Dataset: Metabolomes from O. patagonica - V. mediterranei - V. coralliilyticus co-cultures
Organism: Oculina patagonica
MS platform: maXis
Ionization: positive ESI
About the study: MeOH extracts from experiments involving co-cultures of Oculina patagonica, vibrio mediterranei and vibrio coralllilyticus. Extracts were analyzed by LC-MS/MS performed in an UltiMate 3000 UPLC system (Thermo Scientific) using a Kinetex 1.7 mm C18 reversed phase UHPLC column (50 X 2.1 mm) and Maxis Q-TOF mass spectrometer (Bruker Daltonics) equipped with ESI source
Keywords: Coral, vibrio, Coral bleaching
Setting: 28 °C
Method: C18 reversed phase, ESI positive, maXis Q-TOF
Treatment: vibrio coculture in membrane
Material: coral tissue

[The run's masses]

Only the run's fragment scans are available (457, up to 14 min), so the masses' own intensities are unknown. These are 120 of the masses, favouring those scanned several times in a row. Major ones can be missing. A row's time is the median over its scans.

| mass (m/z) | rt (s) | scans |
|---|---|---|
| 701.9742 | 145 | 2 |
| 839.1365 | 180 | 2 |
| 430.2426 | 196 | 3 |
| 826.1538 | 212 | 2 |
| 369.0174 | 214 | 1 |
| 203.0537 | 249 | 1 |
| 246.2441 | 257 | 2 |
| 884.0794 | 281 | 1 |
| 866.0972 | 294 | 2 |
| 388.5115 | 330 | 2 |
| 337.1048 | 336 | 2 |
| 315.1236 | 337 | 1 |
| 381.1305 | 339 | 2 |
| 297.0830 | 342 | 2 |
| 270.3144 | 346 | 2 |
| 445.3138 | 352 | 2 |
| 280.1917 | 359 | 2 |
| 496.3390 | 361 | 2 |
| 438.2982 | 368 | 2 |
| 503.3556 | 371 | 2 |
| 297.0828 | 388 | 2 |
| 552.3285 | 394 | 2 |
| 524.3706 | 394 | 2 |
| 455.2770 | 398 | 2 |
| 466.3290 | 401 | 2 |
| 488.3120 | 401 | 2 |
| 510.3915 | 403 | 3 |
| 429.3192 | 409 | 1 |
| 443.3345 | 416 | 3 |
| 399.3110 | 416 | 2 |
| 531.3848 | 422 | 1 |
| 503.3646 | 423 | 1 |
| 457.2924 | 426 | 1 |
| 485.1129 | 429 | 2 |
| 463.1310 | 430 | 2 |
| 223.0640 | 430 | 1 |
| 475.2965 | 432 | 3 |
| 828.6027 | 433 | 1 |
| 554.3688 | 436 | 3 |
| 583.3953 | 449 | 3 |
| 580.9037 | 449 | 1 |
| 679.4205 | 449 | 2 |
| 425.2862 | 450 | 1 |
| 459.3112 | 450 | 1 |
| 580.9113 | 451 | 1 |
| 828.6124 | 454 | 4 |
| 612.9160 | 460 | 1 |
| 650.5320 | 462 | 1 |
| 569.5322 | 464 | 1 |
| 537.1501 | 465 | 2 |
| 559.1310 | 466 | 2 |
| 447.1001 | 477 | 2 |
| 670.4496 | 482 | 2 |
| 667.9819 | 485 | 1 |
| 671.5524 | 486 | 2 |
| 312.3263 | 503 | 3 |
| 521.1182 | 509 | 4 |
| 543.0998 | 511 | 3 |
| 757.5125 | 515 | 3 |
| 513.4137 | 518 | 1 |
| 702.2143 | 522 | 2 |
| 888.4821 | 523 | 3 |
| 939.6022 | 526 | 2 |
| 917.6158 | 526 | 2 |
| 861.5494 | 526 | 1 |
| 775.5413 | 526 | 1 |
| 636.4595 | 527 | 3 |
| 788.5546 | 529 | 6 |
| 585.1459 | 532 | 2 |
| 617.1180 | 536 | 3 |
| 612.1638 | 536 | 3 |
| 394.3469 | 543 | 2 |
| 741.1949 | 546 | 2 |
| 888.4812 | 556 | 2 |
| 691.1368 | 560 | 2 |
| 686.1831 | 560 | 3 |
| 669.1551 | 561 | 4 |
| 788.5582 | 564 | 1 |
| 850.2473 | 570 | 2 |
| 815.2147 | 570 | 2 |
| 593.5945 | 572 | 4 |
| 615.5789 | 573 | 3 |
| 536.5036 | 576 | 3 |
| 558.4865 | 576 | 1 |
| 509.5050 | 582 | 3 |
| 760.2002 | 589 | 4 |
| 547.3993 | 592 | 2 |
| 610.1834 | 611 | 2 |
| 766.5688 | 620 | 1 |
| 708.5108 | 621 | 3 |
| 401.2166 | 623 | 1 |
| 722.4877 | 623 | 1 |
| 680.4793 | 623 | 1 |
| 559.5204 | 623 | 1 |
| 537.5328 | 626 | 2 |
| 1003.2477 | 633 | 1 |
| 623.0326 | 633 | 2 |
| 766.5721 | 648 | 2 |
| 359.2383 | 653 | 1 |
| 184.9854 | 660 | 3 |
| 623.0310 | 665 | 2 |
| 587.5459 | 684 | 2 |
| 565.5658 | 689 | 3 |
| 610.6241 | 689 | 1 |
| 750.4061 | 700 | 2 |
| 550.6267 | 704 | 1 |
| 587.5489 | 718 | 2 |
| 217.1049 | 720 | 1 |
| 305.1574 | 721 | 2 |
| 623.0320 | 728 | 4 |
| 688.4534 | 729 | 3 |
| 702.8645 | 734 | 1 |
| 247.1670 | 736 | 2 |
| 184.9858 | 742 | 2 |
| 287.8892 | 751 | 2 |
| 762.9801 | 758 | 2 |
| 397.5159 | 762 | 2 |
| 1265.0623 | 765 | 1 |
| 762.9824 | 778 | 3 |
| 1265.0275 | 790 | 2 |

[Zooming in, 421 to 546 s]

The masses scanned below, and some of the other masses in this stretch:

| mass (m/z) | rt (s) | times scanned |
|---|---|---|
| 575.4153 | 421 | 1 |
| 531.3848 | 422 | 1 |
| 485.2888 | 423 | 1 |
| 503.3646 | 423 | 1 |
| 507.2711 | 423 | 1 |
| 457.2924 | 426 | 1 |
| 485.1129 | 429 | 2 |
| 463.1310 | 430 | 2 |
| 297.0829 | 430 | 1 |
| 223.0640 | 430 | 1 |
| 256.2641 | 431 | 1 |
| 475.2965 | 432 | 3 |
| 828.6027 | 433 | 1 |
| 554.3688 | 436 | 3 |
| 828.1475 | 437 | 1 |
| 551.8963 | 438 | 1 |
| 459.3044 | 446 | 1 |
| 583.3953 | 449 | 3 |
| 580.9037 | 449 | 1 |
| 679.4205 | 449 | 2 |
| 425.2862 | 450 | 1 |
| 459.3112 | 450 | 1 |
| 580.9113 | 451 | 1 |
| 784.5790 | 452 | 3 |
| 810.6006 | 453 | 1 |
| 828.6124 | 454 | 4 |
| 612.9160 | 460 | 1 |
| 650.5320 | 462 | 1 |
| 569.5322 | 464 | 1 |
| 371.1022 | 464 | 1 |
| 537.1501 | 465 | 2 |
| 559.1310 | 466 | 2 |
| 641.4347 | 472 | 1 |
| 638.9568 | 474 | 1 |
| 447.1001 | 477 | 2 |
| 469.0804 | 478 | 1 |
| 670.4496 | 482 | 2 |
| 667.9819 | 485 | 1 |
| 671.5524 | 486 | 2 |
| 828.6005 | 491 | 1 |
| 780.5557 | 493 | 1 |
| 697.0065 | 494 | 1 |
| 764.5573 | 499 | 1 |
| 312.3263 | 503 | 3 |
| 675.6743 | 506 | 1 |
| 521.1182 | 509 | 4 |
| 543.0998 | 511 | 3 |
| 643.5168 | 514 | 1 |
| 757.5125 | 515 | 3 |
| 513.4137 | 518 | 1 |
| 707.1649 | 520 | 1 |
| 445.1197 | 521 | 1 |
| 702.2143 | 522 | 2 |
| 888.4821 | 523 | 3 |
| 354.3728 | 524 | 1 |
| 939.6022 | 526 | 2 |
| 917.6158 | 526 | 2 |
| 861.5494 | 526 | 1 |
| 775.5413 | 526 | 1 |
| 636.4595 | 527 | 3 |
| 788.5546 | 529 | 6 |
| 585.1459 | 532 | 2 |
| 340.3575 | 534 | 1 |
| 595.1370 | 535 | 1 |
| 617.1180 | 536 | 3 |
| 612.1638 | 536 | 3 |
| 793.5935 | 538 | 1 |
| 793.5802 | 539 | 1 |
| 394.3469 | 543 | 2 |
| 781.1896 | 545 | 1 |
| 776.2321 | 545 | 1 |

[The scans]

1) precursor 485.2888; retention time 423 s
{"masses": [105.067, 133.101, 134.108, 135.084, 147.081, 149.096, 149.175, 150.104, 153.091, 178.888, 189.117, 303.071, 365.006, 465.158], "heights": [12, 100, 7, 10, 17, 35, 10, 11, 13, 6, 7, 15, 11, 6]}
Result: [M+H]+ of C29H40O6, probably CCCc1ccc(C2OC(C(O)CO)C3OC(c4ccc(CCC)cc4)OC(CCC)C3O2)cc1. (p = 0.81).
Assigned peaks: 133.101 C10H13+ | 147.081 C10H11O+ | 149.096 C10H13O+ | 153.091 C9H13O2+
Candidates for C29H40O6 [M+H]+, with the chance of each: CCCc1ccc(C2OC(C(O)CO)C3OC(c4ccc(CCC)cc4)OC(CCC)C3O2)cc1 (0.81) | not listed (0.19)

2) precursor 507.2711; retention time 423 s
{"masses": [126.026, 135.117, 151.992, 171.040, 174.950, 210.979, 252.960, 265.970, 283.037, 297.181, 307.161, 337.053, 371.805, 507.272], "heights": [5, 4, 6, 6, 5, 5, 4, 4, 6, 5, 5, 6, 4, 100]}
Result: Comes out with scan 1, and the two masses fit one molecule, C29H40O6, as [M+H]+ there and [M+Na]+ here. That would make the ion C29H40NaO6+.

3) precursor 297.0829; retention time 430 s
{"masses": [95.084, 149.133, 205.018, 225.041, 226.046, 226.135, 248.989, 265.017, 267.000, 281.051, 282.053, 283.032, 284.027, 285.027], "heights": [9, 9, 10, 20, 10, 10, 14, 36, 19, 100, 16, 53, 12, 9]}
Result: Reads as siloxane background ion. (p = 0.95)

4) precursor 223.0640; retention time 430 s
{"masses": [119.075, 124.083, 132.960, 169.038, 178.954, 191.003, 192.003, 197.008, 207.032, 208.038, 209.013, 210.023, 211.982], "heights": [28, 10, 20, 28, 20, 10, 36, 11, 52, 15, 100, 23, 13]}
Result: Reads as metal adduct ion. (p = 0.67)

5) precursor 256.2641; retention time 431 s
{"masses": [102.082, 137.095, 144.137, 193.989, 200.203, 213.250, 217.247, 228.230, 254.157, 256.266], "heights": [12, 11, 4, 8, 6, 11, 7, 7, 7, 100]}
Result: Ion formula probably C16H34NO+. This scan alone may not settle the call.

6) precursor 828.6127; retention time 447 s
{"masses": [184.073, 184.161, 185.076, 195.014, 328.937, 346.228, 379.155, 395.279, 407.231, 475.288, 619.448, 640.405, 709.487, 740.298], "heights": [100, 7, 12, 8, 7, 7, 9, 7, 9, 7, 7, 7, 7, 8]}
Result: Probably PC 38:3;O, C46H86NO9P, as [M+H]+. (p = 0.75).
Assigned peaks: 184.073 C5H15NO4P+ | 395.279 C23H39O5+

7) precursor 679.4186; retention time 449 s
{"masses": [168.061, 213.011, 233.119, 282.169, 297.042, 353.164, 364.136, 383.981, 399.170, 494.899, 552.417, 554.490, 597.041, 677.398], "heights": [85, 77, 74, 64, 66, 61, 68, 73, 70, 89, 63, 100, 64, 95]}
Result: Ion formula probably C39H60NaO8+. This ion alone may not settle the call.

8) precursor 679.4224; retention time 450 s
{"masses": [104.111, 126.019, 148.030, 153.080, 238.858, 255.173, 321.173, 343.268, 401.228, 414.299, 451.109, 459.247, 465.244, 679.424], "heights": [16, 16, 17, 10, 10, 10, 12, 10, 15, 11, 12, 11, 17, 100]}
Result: Ion formula probably C39H60NaO8+. This ion alone may not settle the call.

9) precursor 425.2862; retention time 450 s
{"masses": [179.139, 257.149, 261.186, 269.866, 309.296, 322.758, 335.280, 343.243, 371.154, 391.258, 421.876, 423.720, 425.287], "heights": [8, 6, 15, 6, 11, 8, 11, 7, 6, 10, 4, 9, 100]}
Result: Ion formula probably C22H42NaO6+. This ion alone may not settle the call.

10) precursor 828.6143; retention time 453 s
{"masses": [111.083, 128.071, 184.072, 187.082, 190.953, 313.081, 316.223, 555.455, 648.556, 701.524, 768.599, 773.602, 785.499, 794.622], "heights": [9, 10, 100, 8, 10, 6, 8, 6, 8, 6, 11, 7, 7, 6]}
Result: Probably PC 38:3;O, C46H86NO9P, as [M+H]+. (p = 0.75).
Assigned peaks: 128.071 C6H10NO2+ | 555.455 C33H64O4P+ | 648.556 C40H74NO5+ loss of C6H13O4P | 701.524 C43H74O5P+ | 773.602 C44H86O8P+ loss of C2HNO

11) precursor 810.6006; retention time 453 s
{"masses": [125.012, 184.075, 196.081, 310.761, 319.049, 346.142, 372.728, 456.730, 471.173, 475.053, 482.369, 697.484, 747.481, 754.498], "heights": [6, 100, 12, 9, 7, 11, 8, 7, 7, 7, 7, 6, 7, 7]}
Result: Fragments are those of a phosphatidylcholine. Mass fits PC 38:4, C46H84NO8P, as [M+H]+. Only the total of carbons and double bonds is known.
Assigned peaks: 697.484 C39H70O8P+ loss of C7H15N

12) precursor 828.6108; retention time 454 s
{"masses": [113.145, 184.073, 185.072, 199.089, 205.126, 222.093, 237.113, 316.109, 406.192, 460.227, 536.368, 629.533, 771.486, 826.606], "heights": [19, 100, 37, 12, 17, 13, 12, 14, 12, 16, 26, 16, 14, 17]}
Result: A weak lead: PC 38:3;O, C46H86NO9P, [M+H]+. (p = 0.58).
Assigned peaks: 184.073 C5H15NO4P+ | 222.093 C15H12NO+ | 237.113 C13H17O4+ | 316.109 C17H19NO3P+ | 536.368 C27H55NO7P+

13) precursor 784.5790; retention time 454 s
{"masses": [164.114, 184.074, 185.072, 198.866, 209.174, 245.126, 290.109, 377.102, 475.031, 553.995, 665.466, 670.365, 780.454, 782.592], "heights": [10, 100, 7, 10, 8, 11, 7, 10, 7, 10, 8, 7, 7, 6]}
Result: Ion formula probably C44H83NO8P+. (p = 0.54).
Assigned peaks: 184.074 C5H15NO4P+

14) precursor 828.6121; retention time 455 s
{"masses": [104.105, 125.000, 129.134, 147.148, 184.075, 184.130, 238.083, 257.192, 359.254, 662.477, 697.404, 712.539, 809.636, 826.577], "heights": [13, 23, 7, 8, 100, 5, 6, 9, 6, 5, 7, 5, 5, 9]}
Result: Probably PC 38:3;O, C46H86NO9P, as [M+H]+. (p = 0.77).
Assigned peaks: 125.000 C2H6O4P+ | 238.083 C8H17NO5P+ | 257.192 C18H25O+ | 662.477 C35H69NO8P+ loss of C11H18O

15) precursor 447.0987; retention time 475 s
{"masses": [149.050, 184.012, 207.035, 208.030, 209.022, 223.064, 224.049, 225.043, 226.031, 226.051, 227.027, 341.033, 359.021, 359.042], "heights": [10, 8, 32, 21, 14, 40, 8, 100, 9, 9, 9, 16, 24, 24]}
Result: Reads as siloxane background ion. This scan alone may not settle the call. (p = 0.93)

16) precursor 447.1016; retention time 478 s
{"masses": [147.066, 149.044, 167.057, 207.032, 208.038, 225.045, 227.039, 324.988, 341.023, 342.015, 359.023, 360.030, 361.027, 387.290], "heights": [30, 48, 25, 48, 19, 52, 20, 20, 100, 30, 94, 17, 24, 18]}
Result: Reads as siloxane background ion. This scan alone may not settle the call. (p = 0.93)

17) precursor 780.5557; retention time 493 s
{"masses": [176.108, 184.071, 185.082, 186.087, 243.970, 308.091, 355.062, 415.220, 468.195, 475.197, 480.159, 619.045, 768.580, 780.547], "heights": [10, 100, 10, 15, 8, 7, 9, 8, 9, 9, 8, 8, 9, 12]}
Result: Ion formula probably C44H79NO8P+.

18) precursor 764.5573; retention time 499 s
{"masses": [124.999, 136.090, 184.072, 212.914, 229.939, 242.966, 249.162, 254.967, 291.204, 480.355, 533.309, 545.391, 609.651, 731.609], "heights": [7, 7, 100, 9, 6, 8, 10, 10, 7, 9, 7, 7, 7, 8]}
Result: ether phosphatidylcholine; PC O-36:6; C44H78NO7P; [M+H]+.
Assigned peaks: 124.999 C2H6O4P+ | 184.072 C5H15NO4P+ | 249.162 C12H26O3P+

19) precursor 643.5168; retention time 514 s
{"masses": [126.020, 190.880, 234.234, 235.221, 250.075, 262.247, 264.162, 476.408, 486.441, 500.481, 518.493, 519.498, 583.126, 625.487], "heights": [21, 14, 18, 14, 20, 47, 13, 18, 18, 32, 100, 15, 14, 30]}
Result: Ion formula C36H72N2O5P+; adduct and structure open. This scan alone may not settle the call.

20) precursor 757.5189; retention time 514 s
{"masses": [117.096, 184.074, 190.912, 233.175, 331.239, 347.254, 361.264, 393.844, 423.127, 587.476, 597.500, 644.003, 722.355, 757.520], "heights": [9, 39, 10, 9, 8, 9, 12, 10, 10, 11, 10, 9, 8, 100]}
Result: A weak lead: LPS 34:5, C40H70NO9P, [M+NH4]+. This scan alone may not settle the call. (p = 0.69).
Assigned peaks: 233.175 C12H25O4+ | 347.254 C17H35N2O5+ | 757.520 precursor

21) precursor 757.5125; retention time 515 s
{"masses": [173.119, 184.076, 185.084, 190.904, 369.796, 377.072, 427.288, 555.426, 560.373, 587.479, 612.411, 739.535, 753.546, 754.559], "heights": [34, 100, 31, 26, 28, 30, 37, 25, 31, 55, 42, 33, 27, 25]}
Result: Probably LPS 34:5, C40H70NO9P, as [M+NH4]+.

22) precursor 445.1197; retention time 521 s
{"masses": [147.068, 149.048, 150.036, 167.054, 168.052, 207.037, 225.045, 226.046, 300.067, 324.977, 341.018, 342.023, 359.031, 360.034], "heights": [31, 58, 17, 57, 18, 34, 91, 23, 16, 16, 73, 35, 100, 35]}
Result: Reads as siloxane background ion. (p = 0.95)

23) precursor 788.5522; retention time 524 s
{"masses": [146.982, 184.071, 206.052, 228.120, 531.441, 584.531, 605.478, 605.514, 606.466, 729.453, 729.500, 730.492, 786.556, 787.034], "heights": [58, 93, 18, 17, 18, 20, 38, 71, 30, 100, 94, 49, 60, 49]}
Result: Ion formula probably C44H80NNaO7P+. This scan alone may not settle the call.

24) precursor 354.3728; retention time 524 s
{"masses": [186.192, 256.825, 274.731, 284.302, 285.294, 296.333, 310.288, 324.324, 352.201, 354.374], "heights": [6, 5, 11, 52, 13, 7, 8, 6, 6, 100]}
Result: Ion formula probably C23H48NO+.

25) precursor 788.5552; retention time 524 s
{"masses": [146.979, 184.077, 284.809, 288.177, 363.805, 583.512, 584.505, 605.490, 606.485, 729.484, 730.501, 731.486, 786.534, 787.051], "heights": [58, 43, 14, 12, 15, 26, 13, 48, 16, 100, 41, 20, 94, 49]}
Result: A weak lead: PC O-38:8, C46H78NO7P, [M+H]+.

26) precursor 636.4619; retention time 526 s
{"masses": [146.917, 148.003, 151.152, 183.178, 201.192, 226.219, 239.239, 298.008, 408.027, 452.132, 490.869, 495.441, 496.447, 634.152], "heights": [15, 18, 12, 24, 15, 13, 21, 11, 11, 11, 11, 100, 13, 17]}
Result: PE 28:0, C33H66NO8P, [M+H]+; phosphatidylethanolamine by its class-specific fragments. Sum composition; the individual chains are not resolved.
Assigned peaks: 239.239 C16H31O+ | 495.441 C31H59O4+ loss of C2H8NO4P

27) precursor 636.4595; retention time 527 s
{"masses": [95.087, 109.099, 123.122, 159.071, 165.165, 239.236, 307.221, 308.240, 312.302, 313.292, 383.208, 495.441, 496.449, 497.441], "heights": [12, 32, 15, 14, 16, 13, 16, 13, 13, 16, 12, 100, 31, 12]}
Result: Fragments are those of a phosphatidylethanolamine. Mass fits PE 28:0, C33H66NO8P, as [M+H]+.
Assigned peaks: 95.087 C7H11+ | 165.165 C12H21+ | 239.236 C16H31O+ | 308.240 C22H30N+ | 313.292 C23H37+ | 495.441 C31H59O4+ loss of C2H8NO4P

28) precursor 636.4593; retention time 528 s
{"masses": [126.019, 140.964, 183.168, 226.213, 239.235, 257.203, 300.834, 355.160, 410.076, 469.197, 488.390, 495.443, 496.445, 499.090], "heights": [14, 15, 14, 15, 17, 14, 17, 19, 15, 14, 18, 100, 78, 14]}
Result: PE 28:0, C33H66NO8P, [M+H]+; phosphatidylethanolamine by its class-specific fragments.
Assigned peaks: 126.019 C5H4NO3+ | 488.390 C27H55NO4P+ loss of C6H12O4 | 495.443 C31H59O4+ loss of C2H8NO4P

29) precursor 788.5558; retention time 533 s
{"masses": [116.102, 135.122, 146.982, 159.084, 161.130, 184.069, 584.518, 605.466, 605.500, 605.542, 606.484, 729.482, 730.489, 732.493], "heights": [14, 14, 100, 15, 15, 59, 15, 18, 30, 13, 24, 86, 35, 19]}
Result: C44H80NNaO7P+; most likely C44H80NO7P as [M+Na]+. No structure assigned. (p = 0.75). Class: Glycerophospholipids.
Assigned peaks: 146.982 C2H5NaO4P+ | 729.482 C41H71NaO7P+ loss of C3H9N | 732.493 C40H72NNaO7P+ loss of C4H8

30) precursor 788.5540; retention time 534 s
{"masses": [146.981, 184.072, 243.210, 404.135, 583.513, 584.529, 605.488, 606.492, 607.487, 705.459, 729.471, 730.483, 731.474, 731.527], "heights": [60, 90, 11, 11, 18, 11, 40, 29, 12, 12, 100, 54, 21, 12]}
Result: Ion formula probably C44H80NNaO7P+. This scan alone may not settle the call. (p = 0.73).
Assigned peaks: 146.981 C2H5NaO4P+ | 730.483 C40H70NNaO7P+ loss of C4H10

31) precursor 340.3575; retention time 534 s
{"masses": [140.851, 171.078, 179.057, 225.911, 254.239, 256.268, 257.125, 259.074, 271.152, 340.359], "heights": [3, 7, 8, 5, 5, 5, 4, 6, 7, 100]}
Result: Ion formula probably C22H46NO+. This scan alone may not settle the call.

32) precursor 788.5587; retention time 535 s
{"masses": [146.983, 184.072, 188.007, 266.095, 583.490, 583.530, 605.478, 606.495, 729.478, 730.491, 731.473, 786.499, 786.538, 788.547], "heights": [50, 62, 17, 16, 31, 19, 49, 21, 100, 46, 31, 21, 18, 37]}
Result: Ion formula probably C44H80NNaO7P+. This scan alone may not settle the call. (p = 0.73).
Assigned peaks: 146.983 C4H4O4P+ | 188.007 C4H8NNaO4P+ | 729.478 C41H71NaO7P+ loss of C3H9N

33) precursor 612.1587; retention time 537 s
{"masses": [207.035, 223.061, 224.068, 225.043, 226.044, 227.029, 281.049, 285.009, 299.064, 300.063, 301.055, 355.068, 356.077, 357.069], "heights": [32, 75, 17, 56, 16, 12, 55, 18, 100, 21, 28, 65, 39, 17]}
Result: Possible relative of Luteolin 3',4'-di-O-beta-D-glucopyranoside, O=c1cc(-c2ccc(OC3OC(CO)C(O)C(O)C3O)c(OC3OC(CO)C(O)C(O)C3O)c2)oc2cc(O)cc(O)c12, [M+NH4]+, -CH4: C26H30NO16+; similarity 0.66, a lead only.

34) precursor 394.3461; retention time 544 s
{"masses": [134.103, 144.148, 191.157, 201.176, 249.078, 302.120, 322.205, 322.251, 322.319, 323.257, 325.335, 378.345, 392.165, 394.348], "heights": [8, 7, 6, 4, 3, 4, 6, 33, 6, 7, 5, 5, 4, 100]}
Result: C28H44N+; most likely C28H43N as [M+H]+. No structure assigned.

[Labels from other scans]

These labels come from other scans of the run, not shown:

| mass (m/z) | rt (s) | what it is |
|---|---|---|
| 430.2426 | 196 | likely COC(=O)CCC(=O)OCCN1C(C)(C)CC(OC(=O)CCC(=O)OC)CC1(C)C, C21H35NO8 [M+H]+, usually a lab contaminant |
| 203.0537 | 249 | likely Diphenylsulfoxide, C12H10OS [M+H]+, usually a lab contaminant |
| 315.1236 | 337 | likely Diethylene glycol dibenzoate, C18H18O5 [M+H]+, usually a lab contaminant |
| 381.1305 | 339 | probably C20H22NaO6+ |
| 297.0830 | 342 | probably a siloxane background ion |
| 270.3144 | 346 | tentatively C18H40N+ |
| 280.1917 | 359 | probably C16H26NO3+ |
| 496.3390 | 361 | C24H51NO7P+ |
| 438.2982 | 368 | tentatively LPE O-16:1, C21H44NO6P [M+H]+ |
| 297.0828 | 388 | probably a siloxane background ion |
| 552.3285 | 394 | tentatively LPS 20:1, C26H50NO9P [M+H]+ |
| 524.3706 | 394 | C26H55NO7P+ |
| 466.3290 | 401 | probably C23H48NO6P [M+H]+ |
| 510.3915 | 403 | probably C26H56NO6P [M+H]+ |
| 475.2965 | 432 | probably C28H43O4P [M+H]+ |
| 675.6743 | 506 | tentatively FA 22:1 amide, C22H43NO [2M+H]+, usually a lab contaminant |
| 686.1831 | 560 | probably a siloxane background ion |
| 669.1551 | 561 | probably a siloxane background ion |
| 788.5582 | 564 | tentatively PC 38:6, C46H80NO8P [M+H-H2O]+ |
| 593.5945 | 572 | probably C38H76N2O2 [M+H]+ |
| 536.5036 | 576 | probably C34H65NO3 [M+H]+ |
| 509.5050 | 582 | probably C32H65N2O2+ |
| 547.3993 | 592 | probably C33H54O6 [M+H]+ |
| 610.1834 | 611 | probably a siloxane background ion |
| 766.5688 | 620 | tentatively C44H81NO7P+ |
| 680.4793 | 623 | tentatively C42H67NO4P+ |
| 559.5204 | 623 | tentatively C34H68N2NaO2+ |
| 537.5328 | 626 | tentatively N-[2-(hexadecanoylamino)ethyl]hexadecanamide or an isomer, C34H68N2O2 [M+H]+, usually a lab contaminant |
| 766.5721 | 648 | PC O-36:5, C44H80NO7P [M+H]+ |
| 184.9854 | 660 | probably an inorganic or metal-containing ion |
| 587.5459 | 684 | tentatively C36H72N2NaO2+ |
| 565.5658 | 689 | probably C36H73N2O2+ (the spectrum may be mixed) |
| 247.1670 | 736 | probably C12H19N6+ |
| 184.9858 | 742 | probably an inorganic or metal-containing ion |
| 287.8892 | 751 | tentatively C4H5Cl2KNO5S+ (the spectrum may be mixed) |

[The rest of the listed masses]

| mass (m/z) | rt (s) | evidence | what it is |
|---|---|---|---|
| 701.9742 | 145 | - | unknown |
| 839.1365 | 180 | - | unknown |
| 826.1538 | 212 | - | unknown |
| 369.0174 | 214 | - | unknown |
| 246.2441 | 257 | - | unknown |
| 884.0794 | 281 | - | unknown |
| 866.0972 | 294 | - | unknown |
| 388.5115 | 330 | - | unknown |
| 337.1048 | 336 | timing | probably [M+Na]+ of the molecule that gives 315.1236 (likely Diethylene glycol dibenzoate), usually a lab contaminant |
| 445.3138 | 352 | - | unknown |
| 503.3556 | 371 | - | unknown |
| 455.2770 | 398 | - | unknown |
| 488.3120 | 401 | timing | probably [M+Na]+ of the molecule that gives 466.3290 (C23H48NO6P) |
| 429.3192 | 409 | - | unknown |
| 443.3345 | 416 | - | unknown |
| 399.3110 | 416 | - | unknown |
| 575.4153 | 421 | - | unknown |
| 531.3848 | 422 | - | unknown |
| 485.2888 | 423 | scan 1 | likely CCCc1ccc(C2OC(C(O)CO)C3OC(c4ccc(CCC)cc4)OC(CCC)C3O2)cc1, C29H40O6 [M+H]+ |
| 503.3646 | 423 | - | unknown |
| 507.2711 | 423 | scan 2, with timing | probably [M+Na]+ of the molecule that gives 485.2888 (C29H40O6) |
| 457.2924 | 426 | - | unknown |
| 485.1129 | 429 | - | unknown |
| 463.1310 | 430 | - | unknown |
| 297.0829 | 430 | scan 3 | probably a siloxane background ion |
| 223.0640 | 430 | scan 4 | probably a metal adduct ion |
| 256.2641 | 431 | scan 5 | tentatively C16H34NO+ |
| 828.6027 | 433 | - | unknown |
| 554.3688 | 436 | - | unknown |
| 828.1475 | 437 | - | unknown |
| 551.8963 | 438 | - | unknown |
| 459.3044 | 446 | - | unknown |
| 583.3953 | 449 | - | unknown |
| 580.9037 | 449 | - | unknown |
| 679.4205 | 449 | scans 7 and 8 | tentatively C39H60NaO8+ |
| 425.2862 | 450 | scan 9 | tentatively C22H42NaO6+ |
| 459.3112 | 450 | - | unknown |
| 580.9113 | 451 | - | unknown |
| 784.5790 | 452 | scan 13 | tentatively C44H83NO8P+ |
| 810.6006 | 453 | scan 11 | PC 38:4, C46H84NO8P [M+H]+ |
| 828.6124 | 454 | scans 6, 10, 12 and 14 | likely PC 38:3;O, C46H86NO9P [M+H]+ |
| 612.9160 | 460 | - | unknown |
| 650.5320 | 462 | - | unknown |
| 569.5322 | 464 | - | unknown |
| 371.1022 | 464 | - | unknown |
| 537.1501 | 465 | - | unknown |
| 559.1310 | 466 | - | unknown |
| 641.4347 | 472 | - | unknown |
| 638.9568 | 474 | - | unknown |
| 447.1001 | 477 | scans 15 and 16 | probably a siloxane background ion |
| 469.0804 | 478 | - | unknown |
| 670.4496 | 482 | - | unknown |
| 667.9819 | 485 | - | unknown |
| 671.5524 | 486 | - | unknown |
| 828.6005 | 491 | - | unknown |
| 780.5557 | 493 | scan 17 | tentatively C44H79NO8P+ |
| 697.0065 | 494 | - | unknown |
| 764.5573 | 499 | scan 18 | PC O-36:6, C44H78NO7P [M+H]+ |
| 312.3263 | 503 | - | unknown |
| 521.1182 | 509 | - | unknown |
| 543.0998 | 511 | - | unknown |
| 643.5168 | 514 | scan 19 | probably C36H72N2O5P+ |
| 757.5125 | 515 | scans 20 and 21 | likely LPS 34:5, C40H70NO9P [M+NH4]+ |
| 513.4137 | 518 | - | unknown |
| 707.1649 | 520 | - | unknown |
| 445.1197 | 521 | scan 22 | probably a siloxane background ion |
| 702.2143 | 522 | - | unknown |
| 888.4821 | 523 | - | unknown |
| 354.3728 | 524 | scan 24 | tentatively C23H48NO+ |
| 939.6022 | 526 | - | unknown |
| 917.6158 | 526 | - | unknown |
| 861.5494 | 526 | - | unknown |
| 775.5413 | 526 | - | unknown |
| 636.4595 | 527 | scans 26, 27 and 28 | PE 28:0, C33H66NO8P [M+H]+ |
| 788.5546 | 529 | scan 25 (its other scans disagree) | tentatively PC O-38:8, C46H78NO7P [M+H]+ |
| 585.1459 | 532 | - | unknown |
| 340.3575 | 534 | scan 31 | tentatively C22H46NO+ |
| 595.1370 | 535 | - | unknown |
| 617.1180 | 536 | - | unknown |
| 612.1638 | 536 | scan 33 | unknown |
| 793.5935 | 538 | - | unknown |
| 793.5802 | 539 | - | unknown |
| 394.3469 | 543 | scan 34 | probably C28H43N [M+H]+ |
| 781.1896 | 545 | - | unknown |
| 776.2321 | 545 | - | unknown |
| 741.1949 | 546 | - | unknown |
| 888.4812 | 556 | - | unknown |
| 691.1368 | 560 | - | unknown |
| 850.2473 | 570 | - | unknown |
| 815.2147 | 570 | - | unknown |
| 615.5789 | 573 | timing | probably [M+Na]+ of the molecule that gives 593.5945 (C38H76N2O2) |
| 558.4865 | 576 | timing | probably [M+Na]+ of the molecule that gives 536.5036 (C34H65NO3) |
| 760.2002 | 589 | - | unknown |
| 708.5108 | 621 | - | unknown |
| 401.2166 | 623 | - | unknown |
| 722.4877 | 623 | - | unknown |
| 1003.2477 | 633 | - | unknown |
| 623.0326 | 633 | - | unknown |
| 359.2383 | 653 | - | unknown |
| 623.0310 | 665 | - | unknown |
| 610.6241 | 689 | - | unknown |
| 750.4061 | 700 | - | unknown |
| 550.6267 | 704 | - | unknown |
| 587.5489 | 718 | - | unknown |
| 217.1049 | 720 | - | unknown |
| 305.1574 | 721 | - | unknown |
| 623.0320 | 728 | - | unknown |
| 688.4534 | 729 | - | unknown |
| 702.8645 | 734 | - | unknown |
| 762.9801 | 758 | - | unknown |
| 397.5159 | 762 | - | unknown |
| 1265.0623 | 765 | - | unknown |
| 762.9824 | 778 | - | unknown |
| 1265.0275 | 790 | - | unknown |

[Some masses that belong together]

- At 337 s, 2 masses probably come from one molecule, likely Diethylene glycol dibenzoate (C18H18O5), usually a lab contaminant: 315.1236 [M+H]+ and 337.1048 [M+Na]+.
- At 401 s, 2 masses probably come from one molecule, C23H48NO6P: 466.3290 [M+H]+ and 488.3120 [M+Na]+.
- At 423 s, 2 masses probably come from one molecule, likely CCCc1ccc(C2OC(C(O)CO)C3OC(c4ccc(CCC)cc4)OC(CCC)C3O2)cc1 (C29H40O6): 485.2888 [M+H]+ and 507.2711 [M+Na]+.
- At 572 s, 2 masses probably come from one molecule, C38H76N2O2: 593.5945 [M+H]+ and 615.5789 [M+Na]+.
- At 576 s, 2 masses probably come from one molecule, C34H65NO3: 536.5036 [M+H]+ and 558.4865 [M+Na]+.